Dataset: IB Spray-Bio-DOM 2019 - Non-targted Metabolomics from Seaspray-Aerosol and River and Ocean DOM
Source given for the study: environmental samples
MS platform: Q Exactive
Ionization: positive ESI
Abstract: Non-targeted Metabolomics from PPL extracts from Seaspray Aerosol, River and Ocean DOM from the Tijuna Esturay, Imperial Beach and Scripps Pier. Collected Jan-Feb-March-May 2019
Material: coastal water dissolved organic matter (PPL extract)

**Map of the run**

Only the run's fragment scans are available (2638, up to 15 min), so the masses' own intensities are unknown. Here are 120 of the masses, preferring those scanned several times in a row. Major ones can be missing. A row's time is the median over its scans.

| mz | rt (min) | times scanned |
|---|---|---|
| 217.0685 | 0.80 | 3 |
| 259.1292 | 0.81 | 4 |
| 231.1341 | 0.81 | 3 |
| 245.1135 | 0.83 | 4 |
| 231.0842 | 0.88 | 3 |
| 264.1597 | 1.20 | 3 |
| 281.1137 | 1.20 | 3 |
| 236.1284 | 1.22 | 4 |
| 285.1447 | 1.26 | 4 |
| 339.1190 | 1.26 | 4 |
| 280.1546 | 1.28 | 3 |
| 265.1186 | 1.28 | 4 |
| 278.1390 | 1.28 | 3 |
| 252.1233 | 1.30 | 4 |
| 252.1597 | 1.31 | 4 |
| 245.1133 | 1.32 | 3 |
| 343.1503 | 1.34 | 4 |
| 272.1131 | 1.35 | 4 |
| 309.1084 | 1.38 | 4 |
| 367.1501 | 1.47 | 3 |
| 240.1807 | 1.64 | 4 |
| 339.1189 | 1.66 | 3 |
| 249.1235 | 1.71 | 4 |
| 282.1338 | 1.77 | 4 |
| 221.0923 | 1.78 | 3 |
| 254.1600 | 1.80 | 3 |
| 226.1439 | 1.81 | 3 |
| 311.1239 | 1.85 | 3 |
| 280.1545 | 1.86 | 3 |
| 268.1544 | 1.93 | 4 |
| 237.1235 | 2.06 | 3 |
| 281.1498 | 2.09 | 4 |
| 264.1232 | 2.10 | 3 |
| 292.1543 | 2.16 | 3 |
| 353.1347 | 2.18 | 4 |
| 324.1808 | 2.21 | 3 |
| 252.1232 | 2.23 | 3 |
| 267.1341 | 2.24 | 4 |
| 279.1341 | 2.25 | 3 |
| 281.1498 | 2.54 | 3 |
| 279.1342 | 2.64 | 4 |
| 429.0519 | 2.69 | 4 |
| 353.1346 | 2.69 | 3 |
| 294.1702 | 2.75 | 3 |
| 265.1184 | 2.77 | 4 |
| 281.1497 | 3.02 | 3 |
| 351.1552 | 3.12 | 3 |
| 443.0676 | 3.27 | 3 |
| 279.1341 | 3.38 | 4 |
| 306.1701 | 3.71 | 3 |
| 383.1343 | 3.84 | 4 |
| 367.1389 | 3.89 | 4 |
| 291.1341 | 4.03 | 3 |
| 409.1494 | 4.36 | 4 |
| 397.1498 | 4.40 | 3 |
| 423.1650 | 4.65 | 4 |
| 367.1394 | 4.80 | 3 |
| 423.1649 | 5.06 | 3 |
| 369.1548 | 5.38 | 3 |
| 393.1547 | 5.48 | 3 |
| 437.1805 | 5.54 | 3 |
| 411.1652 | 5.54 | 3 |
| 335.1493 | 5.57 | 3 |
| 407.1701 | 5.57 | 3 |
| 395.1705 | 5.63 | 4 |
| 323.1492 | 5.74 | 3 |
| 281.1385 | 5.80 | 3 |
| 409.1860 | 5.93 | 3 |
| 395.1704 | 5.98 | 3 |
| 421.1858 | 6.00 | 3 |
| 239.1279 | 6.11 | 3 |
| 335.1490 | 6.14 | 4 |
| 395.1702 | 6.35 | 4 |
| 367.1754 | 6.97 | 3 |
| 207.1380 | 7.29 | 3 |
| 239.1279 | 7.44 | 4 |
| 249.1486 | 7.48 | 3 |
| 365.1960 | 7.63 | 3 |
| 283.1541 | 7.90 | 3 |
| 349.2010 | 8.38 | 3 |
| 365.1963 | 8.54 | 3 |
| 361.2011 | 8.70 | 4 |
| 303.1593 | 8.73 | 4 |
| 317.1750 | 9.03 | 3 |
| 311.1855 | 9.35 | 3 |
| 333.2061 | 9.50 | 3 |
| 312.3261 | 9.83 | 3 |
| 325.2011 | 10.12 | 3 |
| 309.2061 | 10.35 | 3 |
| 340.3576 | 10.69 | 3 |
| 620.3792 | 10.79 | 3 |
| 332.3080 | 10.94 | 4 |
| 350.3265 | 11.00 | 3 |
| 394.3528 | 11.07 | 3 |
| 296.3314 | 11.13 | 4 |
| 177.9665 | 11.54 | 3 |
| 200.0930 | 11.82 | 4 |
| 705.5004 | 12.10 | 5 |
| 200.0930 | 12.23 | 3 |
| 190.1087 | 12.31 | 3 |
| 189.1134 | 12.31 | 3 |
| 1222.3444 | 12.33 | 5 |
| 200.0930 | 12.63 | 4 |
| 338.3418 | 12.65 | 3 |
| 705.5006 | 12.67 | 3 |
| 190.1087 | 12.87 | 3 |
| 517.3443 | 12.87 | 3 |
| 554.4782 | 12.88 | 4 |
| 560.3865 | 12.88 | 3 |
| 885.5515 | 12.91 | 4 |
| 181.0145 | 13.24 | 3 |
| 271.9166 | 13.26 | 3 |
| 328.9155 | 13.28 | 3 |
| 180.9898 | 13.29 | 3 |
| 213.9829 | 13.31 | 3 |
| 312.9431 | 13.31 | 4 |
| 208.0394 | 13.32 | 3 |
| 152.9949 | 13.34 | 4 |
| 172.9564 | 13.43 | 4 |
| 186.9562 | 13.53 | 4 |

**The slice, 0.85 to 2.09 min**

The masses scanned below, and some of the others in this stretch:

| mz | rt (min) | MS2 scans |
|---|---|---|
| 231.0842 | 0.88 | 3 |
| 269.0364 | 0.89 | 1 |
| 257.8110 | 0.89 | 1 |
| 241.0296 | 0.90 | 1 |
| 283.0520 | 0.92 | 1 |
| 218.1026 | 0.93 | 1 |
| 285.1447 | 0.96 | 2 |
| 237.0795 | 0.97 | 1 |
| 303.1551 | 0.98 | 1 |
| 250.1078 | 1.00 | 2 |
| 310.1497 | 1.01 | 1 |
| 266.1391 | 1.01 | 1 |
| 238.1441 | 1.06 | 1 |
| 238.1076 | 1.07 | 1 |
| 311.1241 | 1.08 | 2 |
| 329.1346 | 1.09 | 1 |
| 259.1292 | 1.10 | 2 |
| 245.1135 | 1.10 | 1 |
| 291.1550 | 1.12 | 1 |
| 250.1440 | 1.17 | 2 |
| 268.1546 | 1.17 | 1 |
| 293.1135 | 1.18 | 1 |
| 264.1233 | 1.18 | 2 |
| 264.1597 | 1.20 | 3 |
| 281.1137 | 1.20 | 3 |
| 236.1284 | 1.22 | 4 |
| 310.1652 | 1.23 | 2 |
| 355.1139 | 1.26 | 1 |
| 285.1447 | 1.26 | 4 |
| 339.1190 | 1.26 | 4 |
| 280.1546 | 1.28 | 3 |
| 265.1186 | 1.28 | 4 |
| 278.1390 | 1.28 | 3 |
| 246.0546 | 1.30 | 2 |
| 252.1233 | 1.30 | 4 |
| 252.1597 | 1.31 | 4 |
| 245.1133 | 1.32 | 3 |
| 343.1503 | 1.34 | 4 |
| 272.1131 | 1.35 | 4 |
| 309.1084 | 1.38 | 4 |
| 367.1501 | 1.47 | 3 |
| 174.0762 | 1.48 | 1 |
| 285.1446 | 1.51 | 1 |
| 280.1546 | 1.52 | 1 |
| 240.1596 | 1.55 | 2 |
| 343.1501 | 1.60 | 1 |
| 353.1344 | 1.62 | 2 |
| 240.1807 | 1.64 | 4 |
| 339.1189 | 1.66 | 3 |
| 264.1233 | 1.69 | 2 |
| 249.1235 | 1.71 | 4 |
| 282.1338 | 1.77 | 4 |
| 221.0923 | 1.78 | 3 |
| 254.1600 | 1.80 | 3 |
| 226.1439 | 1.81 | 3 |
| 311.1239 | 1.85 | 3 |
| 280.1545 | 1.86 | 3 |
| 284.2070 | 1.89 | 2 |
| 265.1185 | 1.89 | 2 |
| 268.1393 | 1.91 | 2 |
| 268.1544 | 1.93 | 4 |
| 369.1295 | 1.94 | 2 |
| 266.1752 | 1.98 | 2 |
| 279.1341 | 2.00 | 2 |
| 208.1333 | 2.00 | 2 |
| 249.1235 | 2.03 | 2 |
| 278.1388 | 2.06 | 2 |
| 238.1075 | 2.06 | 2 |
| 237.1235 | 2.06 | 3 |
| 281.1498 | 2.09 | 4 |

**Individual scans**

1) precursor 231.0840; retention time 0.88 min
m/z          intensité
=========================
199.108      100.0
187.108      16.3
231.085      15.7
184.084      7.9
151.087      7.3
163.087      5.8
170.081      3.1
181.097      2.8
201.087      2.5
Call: Best ion formula, uncertain: C8H16NaO6+. A better scan would help confirm this.

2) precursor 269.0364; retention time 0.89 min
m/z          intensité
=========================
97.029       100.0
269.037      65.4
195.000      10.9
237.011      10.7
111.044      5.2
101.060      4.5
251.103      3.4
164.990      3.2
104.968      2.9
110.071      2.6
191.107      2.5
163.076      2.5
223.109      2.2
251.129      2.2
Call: Neutral losses: CH4O to 237.011. Tentative formulas, best first: C16H10ClO2+, score 0.68; C15H10O3P+, score 0.32.

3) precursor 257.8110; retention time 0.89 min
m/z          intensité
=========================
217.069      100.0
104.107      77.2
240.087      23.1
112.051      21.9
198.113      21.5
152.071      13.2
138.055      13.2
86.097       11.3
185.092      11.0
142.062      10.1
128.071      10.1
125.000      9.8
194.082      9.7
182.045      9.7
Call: No confident match or formula.

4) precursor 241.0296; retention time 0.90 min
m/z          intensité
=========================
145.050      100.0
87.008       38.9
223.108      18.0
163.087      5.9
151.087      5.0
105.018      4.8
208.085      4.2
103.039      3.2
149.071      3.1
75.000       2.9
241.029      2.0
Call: Small ions: 87.008 C3H3O3+. Tentative formulas, best first: C7H14O5PS+, score 0.08.

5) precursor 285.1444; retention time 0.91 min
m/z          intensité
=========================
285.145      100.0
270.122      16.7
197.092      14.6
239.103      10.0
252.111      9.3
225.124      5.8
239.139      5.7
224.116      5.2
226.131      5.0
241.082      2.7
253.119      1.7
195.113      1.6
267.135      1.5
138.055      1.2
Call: [M+H]+ of C13H20N2O5, probably Palythene, CC=CNC1=C(OC)C(=NCC(=O)O)CC(O)(CO)C1. Confidence 0.76. Class: Carboxylic acids and derivatives.
Ranked candidates for C13H20N2O5 [M+H]+: Palythene, CC=CNC1=C(OC)C(=NCC(=O)O)CC(O)(CO)C1 0.76; something else 0.24
Annotated peaks: 138.055: C7H8NO2+; 195.113: C10H15N2O2+ loss of C3H6O3; 197.092: C9H13N2O3+ loss of C4H8O2; 224.116: C11H16N2O3+•; 225.124: C11H17N2O3+ loss of C2H4O2; 226.131: C11H18N2O3+•; 239.103: C11H15N2O4+ loss of C2H6O; 239.139: C12H19N2O3+ loss of CH2O2; 241.082: C10H13N2O5+ loss of C3H8; 252.111: C12H16N2O4+•; 253.119: C12H17N2O4+ loss of CH4O; 267.135: C13H19N2O4+ loss of H2O; 270.122: C12H18N2O5+•; 285.145: precursor

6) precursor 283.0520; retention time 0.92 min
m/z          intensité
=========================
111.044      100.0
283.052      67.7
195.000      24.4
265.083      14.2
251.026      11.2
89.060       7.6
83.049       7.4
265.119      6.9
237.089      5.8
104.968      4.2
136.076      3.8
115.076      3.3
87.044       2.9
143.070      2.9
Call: Neutral losses: CH4O to 251.026. Tentative formulas, best first: C17H12ClO2+, score 0.51. Assuming C17H12ClO2+: peaks explained: 251.026 C16H8ClO+, 111.044 C6H7O2+, 83.049 C5H7O+.

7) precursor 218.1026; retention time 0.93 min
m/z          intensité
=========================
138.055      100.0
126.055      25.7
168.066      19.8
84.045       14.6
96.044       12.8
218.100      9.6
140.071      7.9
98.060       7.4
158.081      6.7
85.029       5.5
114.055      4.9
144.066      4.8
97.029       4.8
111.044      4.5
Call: The ion is C9H16NO5+. Confidence 1.00.
Annotated peaks: 84.045: C4H6NO+; 85.029: C4H5O2+; 96.044: C5H6NO+; 97.029: C5H5O2+; 98.060: C5H8NO+; 111.044: C6H7O2+; 114.055: C5H8NO2+; 126.055: C6H8NO2+ loss of C3H8O3; 138.055: C7H8NO2+; 140.071: C7H10NO2+ loss of C2H6O3; 144.066: C6H10NO3+ loss of C3H6O2; 158.081: C7H12NO3+ loss of C2H4O2; 168.066: C8H10NO3+; 218.100: precursor

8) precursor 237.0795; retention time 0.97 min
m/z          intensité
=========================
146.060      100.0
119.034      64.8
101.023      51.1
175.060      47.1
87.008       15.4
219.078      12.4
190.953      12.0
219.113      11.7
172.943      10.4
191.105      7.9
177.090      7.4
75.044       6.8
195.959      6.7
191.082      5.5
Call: Small ions: 119.034 C4H7O4+, 101.023 C4H5O3+, 87.008 C3H3O3+, 75.044 C3H7O2+.

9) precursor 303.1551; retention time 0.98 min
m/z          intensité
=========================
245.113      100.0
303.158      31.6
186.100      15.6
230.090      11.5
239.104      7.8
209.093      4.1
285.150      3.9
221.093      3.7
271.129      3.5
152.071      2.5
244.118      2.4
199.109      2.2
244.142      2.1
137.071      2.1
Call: Likely formula C13H22N2O6 ([M+H]+, ion C13H23N2O6+). Confidence 0.95.
Ranked candidates for C13H22N2O6 [M+H]+: Palythinol, COC1=C(NCC(=O)O)CC(O)(CO)CC1=NC(C)CO 0.45; COC1=C(NCC(C)O)CC(O)(CO)CC1=NCC(=O)O 0.10; something else 0.45
Annotated peaks: 230.090: C9H14N2O5+•; 245.113: C10H17N2O5+ loss of C3H6O; 303.158: precursor

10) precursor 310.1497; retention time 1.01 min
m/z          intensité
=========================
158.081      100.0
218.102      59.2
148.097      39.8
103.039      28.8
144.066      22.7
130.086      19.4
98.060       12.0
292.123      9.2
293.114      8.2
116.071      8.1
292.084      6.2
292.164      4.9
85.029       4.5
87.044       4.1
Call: Likely formula C12H23NO8 ([M+H]+, ion C12H24NO8+). Confidence 0.90.
Ranked candidates for C12H23NO8 [M+H]+: COC1OC(CC2(CO)NCC(O)C2O)C(O)C(O)C1O 0.07; COC1OC(CN2CC(O)C(O)C2CO)C(O)C(O)C1O 0.05; something else 0.88
Annotated peaks: 85.029: C4H5O2+; 87.044: C4H7O2+; 98.060: C5H8NO+; 103.039: C4H7O3+; 116.071: C5H10NO2+; 130.086: C6H12NO2+; 144.066: C6H10NO3+; 148.097: C6H14NO3+; 158.081: C7H12NO3+; 218.102: C9H16NO5+ loss of C3H8O3

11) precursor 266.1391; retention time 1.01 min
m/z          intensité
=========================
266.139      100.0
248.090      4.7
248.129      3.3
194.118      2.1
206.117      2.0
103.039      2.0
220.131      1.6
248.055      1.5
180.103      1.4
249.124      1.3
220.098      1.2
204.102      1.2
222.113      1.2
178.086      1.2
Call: Best ion formula, uncertain: C14H20NO4+. Confidence 0.57.
Annotated peaks: 103.039: C4H7O3+; 178.086: C10H12NO2+ loss of C4H8O2; 180.103: C10H14NO2+ loss of C4H6O2; 194.118: C11H16NO2+ loss of C3H4O2; 204.102: C12H14NO2+ loss of C2H6O2; 222.113: C12H16NO3+ loss of C2H4O; 248.129: C14H18NO3+ loss of H2O; 266.139: precursor

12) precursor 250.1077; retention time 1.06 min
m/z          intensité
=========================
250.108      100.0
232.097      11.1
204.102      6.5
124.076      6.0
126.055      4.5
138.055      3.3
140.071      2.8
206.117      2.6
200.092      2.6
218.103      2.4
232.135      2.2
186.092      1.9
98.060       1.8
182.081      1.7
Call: The ion is C13H16NO4+. Confidence 0.99.
Annotated peaks: 98.060: C5H8NO+; 124.076: C7H10NO+; 126.055: C6H8NO2+; 138.055: C7H8NO2+; 140.071: C7H10NO2+; 182.081: C9H12NO3+ loss of C4H4O; 186.092: C12H12NO+ loss of CH2O2 + H2O; 200.092: C9H14NO4+ loss of C4H2; 204.102: C12H14NO2+ loss of CH2O2; 206.117: C12H16NO2+ loss of CO2; 232.097: C13H14NO3+ loss of H2O; 250.108: precursor

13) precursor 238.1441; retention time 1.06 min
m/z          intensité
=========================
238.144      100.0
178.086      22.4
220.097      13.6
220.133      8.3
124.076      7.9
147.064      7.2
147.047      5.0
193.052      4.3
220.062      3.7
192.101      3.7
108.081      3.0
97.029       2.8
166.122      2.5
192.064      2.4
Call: The ion is C13H20NO3+. Confidence 0.90.
Annotated peaks: 97.029: C5H5O2+; 108.081: C7H10N+; 124.076: C7H10NO+; 166.122: C10H16NO+ loss of C3H4O2; 178.086: C10H12NO2+ loss of C3H8O; 220.133: C13H18NO2+ loss of H2O; 238.144: precursor

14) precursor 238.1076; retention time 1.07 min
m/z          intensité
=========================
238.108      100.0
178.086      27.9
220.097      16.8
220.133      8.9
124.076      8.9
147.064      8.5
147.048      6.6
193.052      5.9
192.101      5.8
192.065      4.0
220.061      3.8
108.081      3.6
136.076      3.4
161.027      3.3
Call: Likely formula C12H15NO4 ([M+H]+, ion C12H16NO4+). Confidence 0.70.
Annotated peaks: 108.081: C7H10N+; 124.076: C7H10NO+; 136.076: C8H10NO+; 178.086: C10H12NO2+ loss of C2H4O2; 192.065: C10H10NO3+ loss of C2H6O; 220.097: C12H14NO3+ loss of H2O; 238.108: precursor

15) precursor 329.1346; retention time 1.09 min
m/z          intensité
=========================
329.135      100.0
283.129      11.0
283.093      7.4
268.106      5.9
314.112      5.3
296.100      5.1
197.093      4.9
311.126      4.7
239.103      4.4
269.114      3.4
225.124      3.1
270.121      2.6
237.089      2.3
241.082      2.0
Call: Likely formula C14H20N2O7 ([M+H]+, ion C14H21N2O7+). Confidence 0.97. Class: Carboxylic acids and derivatives.
Ranked candidates for C14H20N2O7 [M+H]+: CC=C(NC1=C(OC)C(=NCC(=O)O)CC(O)(CO)C1)C(=O)O 0.35; COC1=C(NCC(=O)O)CC(=CO)C=C1NC(C(=O)O)C(C)O 0.07; something else 0.58
Annotated peaks: 197.093: C9H13N2O3+; 225.124: C11H17N2O3+; 239.103: C11H15N2O4+ loss of C3H6O3; 241.082: C10H13N2O5+ loss of C4H8O2; 268.106: C12H16N2O5+•; 269.114: C12H17N2O5+ loss of C2H4O2; 270.121: C12H18N2O5+•; 283.093: C12H15N2O6+ loss of C2H6O; 283.129: C13H19N2O5+ loss of CH2O2; 296.100: C13H16N2O6+•; 314.112: C13H18N2O7+•; 329.135: precursor

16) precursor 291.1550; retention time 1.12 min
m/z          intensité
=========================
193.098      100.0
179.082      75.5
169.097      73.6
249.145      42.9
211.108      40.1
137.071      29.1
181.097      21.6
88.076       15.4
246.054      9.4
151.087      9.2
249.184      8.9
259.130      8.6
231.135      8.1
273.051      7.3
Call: Likely formula C12H22N2O6 ([M+H]+, ion C12H23N2O6+). Confidence 0.95.
Annotated peaks: 88.076: C4H10NO+; 137.071: C7H9N2O+; 151.087: C8H11N2O+; 169.097: C8H13N2O2+; 179.082: C9H11N2O2+; 181.097: C9H13N2O2+; 193.098: C10H13N2O2+; 211.108: C10H15N2O3+; 231.135: C10H19N2O4+ loss of C2H4O2; 249.145: C10H21N2O5+ loss of C2H2O; 259.130: C11H19N2O5+ loss of CH4O

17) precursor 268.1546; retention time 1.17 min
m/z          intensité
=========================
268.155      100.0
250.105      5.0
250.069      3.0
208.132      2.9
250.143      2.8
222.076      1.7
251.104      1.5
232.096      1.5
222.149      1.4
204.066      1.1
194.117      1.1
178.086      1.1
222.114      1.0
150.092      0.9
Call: The ion is C14H22NO4+. Another ion of the same compound would help confirm this. Confidence 0.97.
Annotated peaks: 150.092: C9H12NO+; 178.086: C10H12NO2+ loss of C4H10O2; 194.117: C11H16NO2+ loss of C3H6O2; 208.132: C12H18NO2+ loss of C2H4O2; 222.114: C12H16NO3+ loss of C2H6O; 222.149: C13H20NO2+ loss of CH2O2; 268.155: precursor

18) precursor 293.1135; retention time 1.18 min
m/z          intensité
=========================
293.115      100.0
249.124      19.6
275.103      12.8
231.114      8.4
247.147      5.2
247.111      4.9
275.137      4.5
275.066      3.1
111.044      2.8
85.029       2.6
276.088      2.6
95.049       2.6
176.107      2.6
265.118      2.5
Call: The ion is C14H17N2O5+. Confidence 0.99.
Annotated peaks: 85.029: C4H5O2+; 95.049: C6H7O+; 111.044: C6H7O2+; 176.107: C11H14NO+; 231.114: C13H15N2O2+ loss of CH2O3; 249.124: C13H17N2O3+ loss of CO2; 265.118: C13H17N2O4+ loss of CO; 275.103: C14H15N2O4+ loss of H2O; 293.115: precursor

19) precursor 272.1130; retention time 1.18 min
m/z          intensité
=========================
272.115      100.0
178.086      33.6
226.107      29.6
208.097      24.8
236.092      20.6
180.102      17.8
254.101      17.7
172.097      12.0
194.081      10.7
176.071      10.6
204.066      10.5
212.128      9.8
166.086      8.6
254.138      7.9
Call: Neutral losses: 2 H2O to 236.092, CH2O2 to 226.107, CH2O2 + H2O to 208.097. Small ions: 172.097 C8H14NO3+, 166.086 C9H12NO2+.

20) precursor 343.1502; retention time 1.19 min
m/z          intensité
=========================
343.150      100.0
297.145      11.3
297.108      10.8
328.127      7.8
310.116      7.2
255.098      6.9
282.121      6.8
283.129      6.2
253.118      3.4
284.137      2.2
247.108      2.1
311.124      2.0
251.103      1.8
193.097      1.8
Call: Likely formula C15H22N2O7 ([M+H]+, ion C15H23N2O7+). Confidence 1.00. Class: Carboxylic acids and derivatives.
Annotated peaks: 193.097: C10H13N2O2+; 247.108: C13H15N2O3+; 251.103: C12H15N2O4+ loss of C3H8O3; 253.118: C12H17N2O4+ loss of C3H6O3; 255.098: C11H15N2O5+ loss of C4H8O2; 282.121: C13H18N2O5+•; 283.129: C13H19N2O5+ loss of C2H4O2; 284.137: C13H20N2O5+•; 297.108: C13H17N2O6+ loss of C2H6O; 297.145: C14H21N2O5+ loss of CH2O2; 310.116: C14H18N2O6+•; 311.124: C14H19N2O6+ loss of CH4O; 328.127: C14H20N2O7+•; 343.150: precursor

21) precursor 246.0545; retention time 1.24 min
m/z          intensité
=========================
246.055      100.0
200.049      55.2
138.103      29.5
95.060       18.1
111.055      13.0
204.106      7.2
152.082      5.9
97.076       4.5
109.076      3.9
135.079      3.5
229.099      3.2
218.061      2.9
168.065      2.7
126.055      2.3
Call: Best ion formula, uncertain: C8H12N3O4S+. A better scan would help confirm this. Confidence 0.88.
Annotated peaks: 95.060: C5H7N2+; 97.076: C5H9N2+; 109.076: C6H9N2+; 111.055: C5H7N2O+; 126.055: C6H8NO2+; 138.103: C7H12N3+; 152.082: C7H10N3O+ loss of CH2O3S; 168.065: C8H10NO3+ loss of H2N2OS; 200.049: C7H10N3O2S+ loss of CH2O2; 246.055: precursor

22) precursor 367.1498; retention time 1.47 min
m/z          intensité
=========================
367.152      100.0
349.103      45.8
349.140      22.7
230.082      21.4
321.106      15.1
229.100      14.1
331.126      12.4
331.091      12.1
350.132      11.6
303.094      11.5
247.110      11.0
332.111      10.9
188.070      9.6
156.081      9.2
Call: Likely formula C17H22N2O7 ([M+H]+, ion C17H23N2O7+). Confidence 0.94.
Annotated peaks: 156.081: C11H10N+; 188.070: C11H10NO2+; 230.082: C13H12NO3+; 349.140: C17H21N2O6+ loss of H2O; 367.152: precursor

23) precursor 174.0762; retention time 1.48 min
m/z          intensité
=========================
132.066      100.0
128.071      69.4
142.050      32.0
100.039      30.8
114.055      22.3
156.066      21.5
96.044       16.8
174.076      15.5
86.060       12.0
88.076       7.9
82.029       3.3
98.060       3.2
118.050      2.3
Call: Likely formula C7H11NO4 ([M+H]+, ion C7H12NO4+). Confidence 1.00. Class: Carboxylic acids and derivatives.
Annotated peaks: 86.060: C4H8NO+ loss of C3H4O3; 88.076: C4H10NO+ loss of C3H2O3; 96.044: C5H6NO+ loss of C2H6O3; 100.039: C4H6NO2+ loss of C3H6O2; 114.055: C5H8NO2+ loss of C2H4O2; 128.071: C6H10NO2+ loss of CH2O2; 132.066: C5H10NO3+ loss of C2H2O; 142.050: C6H8NO3+ loss of CH4O; 156.066: C7H10NO3+ loss of H2O; 174.076: precursor

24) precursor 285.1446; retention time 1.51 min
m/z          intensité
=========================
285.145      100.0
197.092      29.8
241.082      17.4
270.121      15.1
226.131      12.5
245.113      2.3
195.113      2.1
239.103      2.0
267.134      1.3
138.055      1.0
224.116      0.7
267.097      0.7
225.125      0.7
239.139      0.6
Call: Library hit: Palythene; C13H20N2O5; [M+H]+; CC=CNC1=C(OC)C(=NCC(=O)O)CC(O)(CO)C1. Alternative with the same formula: CCC=NC1=C(OC)C(=NCC(=O)O)CC(O)(CO)C1. Class: Organic acids and derivatives / Carboxylic acids and derivatives.
Annotated peaks: 138.055: C7H8NO2+; 195.113: C10H15N2O2+ loss of C3H6O3; 197.092: C9H13N2O3+ loss of C4H8O2; 226.131: C11H18N2O3+•; 239.103: C11H15N2O4+ loss of C2H6O; 241.082: C10H13N2O5+ loss of C3H8; 267.134: C13H19N2O4+ loss of H2O; 270.121: C12H18N2O5+•; 285.145: precursor

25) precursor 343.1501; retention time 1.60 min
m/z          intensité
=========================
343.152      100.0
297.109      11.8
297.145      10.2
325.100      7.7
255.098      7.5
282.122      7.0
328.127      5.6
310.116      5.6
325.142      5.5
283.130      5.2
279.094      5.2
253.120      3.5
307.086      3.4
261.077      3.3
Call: Likely formula C15H22N2O7 ([M+H]+, ion C15H23N2O7+). Confidence 0.88.
Annotated peaks: 255.098: C11H15N2O5+ loss of C4H8O2; 282.122: C13H18N2O5+•; 283.130: C13H19N2O5+ loss of C2H4O2; 297.109: C13H17N2O6+ loss of C2H6O; 297.145: C14H21N2O5+ loss of CH2O2; 310.116: C14H18N2O6+•; 328.127: C14H20N2O7+•; 343.152: precursor

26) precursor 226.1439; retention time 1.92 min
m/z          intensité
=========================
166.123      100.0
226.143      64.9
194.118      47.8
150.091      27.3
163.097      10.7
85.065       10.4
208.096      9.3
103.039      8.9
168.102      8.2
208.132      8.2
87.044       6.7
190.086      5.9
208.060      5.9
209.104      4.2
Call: Likely formula C12H19NO3 ([M+H]+, ion C12H20NO3+). Confidence 0.71.
Annotated peaks: 85.065: C5H9O+; 87.044: C4H7O2+; 103.039: C4H7O3+; 150.091: C9H12NO+ loss of C3H8O2; 166.123: C10H16NO+ loss of C2H4O2; 168.102: C9H14NO2+ loss of C3H6O; 194.118: C11H16NO2+ loss of CH4O; 226.143: precursor

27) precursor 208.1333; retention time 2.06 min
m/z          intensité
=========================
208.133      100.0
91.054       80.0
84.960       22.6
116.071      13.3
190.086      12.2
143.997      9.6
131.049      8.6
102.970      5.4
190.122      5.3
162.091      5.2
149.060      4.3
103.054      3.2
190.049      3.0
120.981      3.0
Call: The ion is C12H18NO2+. Confidence 0.99.
Annotated peaks: 91.054: C7H7+; 116.071: C5H10NO2+ loss of C7H8; 131.049: C9H7O+; 149.060: C9H9O2+ loss of C3H9N; 162.091: C10H12NO+ loss of C2H6O; 190.122: C12H16NO+ loss of H2O; 208.133: precursor

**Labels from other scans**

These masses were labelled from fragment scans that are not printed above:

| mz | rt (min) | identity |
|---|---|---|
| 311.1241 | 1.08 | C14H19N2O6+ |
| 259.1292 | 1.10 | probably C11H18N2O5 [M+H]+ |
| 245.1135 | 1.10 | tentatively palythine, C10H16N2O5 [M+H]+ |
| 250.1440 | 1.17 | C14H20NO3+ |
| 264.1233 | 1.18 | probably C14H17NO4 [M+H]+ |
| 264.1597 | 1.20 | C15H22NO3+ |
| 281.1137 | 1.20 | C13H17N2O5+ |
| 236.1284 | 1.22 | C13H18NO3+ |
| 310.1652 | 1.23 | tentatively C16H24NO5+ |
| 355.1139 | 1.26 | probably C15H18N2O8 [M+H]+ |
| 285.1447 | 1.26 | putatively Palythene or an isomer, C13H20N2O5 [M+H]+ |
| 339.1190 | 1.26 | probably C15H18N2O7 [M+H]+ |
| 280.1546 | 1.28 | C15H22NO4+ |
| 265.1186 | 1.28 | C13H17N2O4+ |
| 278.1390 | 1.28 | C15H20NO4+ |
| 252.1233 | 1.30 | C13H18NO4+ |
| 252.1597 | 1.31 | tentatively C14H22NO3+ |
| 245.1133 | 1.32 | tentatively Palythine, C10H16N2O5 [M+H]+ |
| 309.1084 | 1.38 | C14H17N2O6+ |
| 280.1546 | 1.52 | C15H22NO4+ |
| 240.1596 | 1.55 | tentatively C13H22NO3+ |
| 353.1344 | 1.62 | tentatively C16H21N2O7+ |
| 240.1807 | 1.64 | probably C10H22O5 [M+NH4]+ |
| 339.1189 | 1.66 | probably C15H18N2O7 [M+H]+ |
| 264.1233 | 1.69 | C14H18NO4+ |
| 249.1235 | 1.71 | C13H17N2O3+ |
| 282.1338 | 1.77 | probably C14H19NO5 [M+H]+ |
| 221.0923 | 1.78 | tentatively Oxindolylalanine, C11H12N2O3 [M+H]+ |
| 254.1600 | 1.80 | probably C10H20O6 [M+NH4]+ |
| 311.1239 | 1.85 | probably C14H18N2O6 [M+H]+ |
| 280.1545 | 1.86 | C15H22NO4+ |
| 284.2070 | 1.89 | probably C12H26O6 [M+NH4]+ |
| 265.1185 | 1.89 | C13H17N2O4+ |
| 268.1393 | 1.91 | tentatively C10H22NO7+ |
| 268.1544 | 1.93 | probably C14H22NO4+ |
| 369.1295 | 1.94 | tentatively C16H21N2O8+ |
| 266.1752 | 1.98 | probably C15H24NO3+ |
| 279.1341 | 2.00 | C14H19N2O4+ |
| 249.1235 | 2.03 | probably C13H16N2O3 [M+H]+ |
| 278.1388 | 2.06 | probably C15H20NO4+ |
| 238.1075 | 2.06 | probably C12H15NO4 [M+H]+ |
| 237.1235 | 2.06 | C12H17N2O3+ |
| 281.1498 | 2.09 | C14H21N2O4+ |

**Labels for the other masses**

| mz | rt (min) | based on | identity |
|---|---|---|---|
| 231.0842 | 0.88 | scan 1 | tentatively C8H16NaO6+ |
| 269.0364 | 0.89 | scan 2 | no label |
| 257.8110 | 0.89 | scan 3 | no label |
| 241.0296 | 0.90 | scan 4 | no label |
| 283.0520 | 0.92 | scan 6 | no label |
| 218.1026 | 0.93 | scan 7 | C9H16NO5+ |
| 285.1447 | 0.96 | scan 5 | likely Palythene, C13H20N2O5 [M+H]+ |
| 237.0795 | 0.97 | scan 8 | no label |
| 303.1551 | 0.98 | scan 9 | probably C13H22N2O6 [M+H]+ |
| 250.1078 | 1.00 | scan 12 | C13H16NO4+ |
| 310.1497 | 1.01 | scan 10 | probably C12H23NO8 [M+H]+ |
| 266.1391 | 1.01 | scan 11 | tentatively C14H20NO4+ |
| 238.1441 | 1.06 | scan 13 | C13H20NO3+ |
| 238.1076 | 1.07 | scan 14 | probably C12H15NO4 [M+H]+ |
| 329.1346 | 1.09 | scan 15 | probably C14H20N2O7 [M+H]+ |
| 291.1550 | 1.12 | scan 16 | probably C12H22N2O6 [M+H]+ |
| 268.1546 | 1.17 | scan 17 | probably C14H22NO4+ |
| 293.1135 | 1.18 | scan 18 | C14H17N2O5+ |
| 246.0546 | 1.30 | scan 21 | tentatively C8H12N3O4S+ |
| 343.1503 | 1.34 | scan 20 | probably C15H22N2O7 [M+H]+ |
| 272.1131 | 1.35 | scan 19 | no label |
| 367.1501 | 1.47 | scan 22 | probably C17H22N2O7 [M+H]+ |
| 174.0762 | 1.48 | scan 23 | probably C7H11NO4 [M+H]+ |
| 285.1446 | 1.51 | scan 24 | putatively Palythene or an isomer, C13H20N2O5 [M+H]+ |
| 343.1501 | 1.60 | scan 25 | probably C15H22N2O7 [M+H]+ |
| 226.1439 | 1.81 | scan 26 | probably C12H19NO3 [M+H]+ |
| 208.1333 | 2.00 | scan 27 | C12H18NO2+ |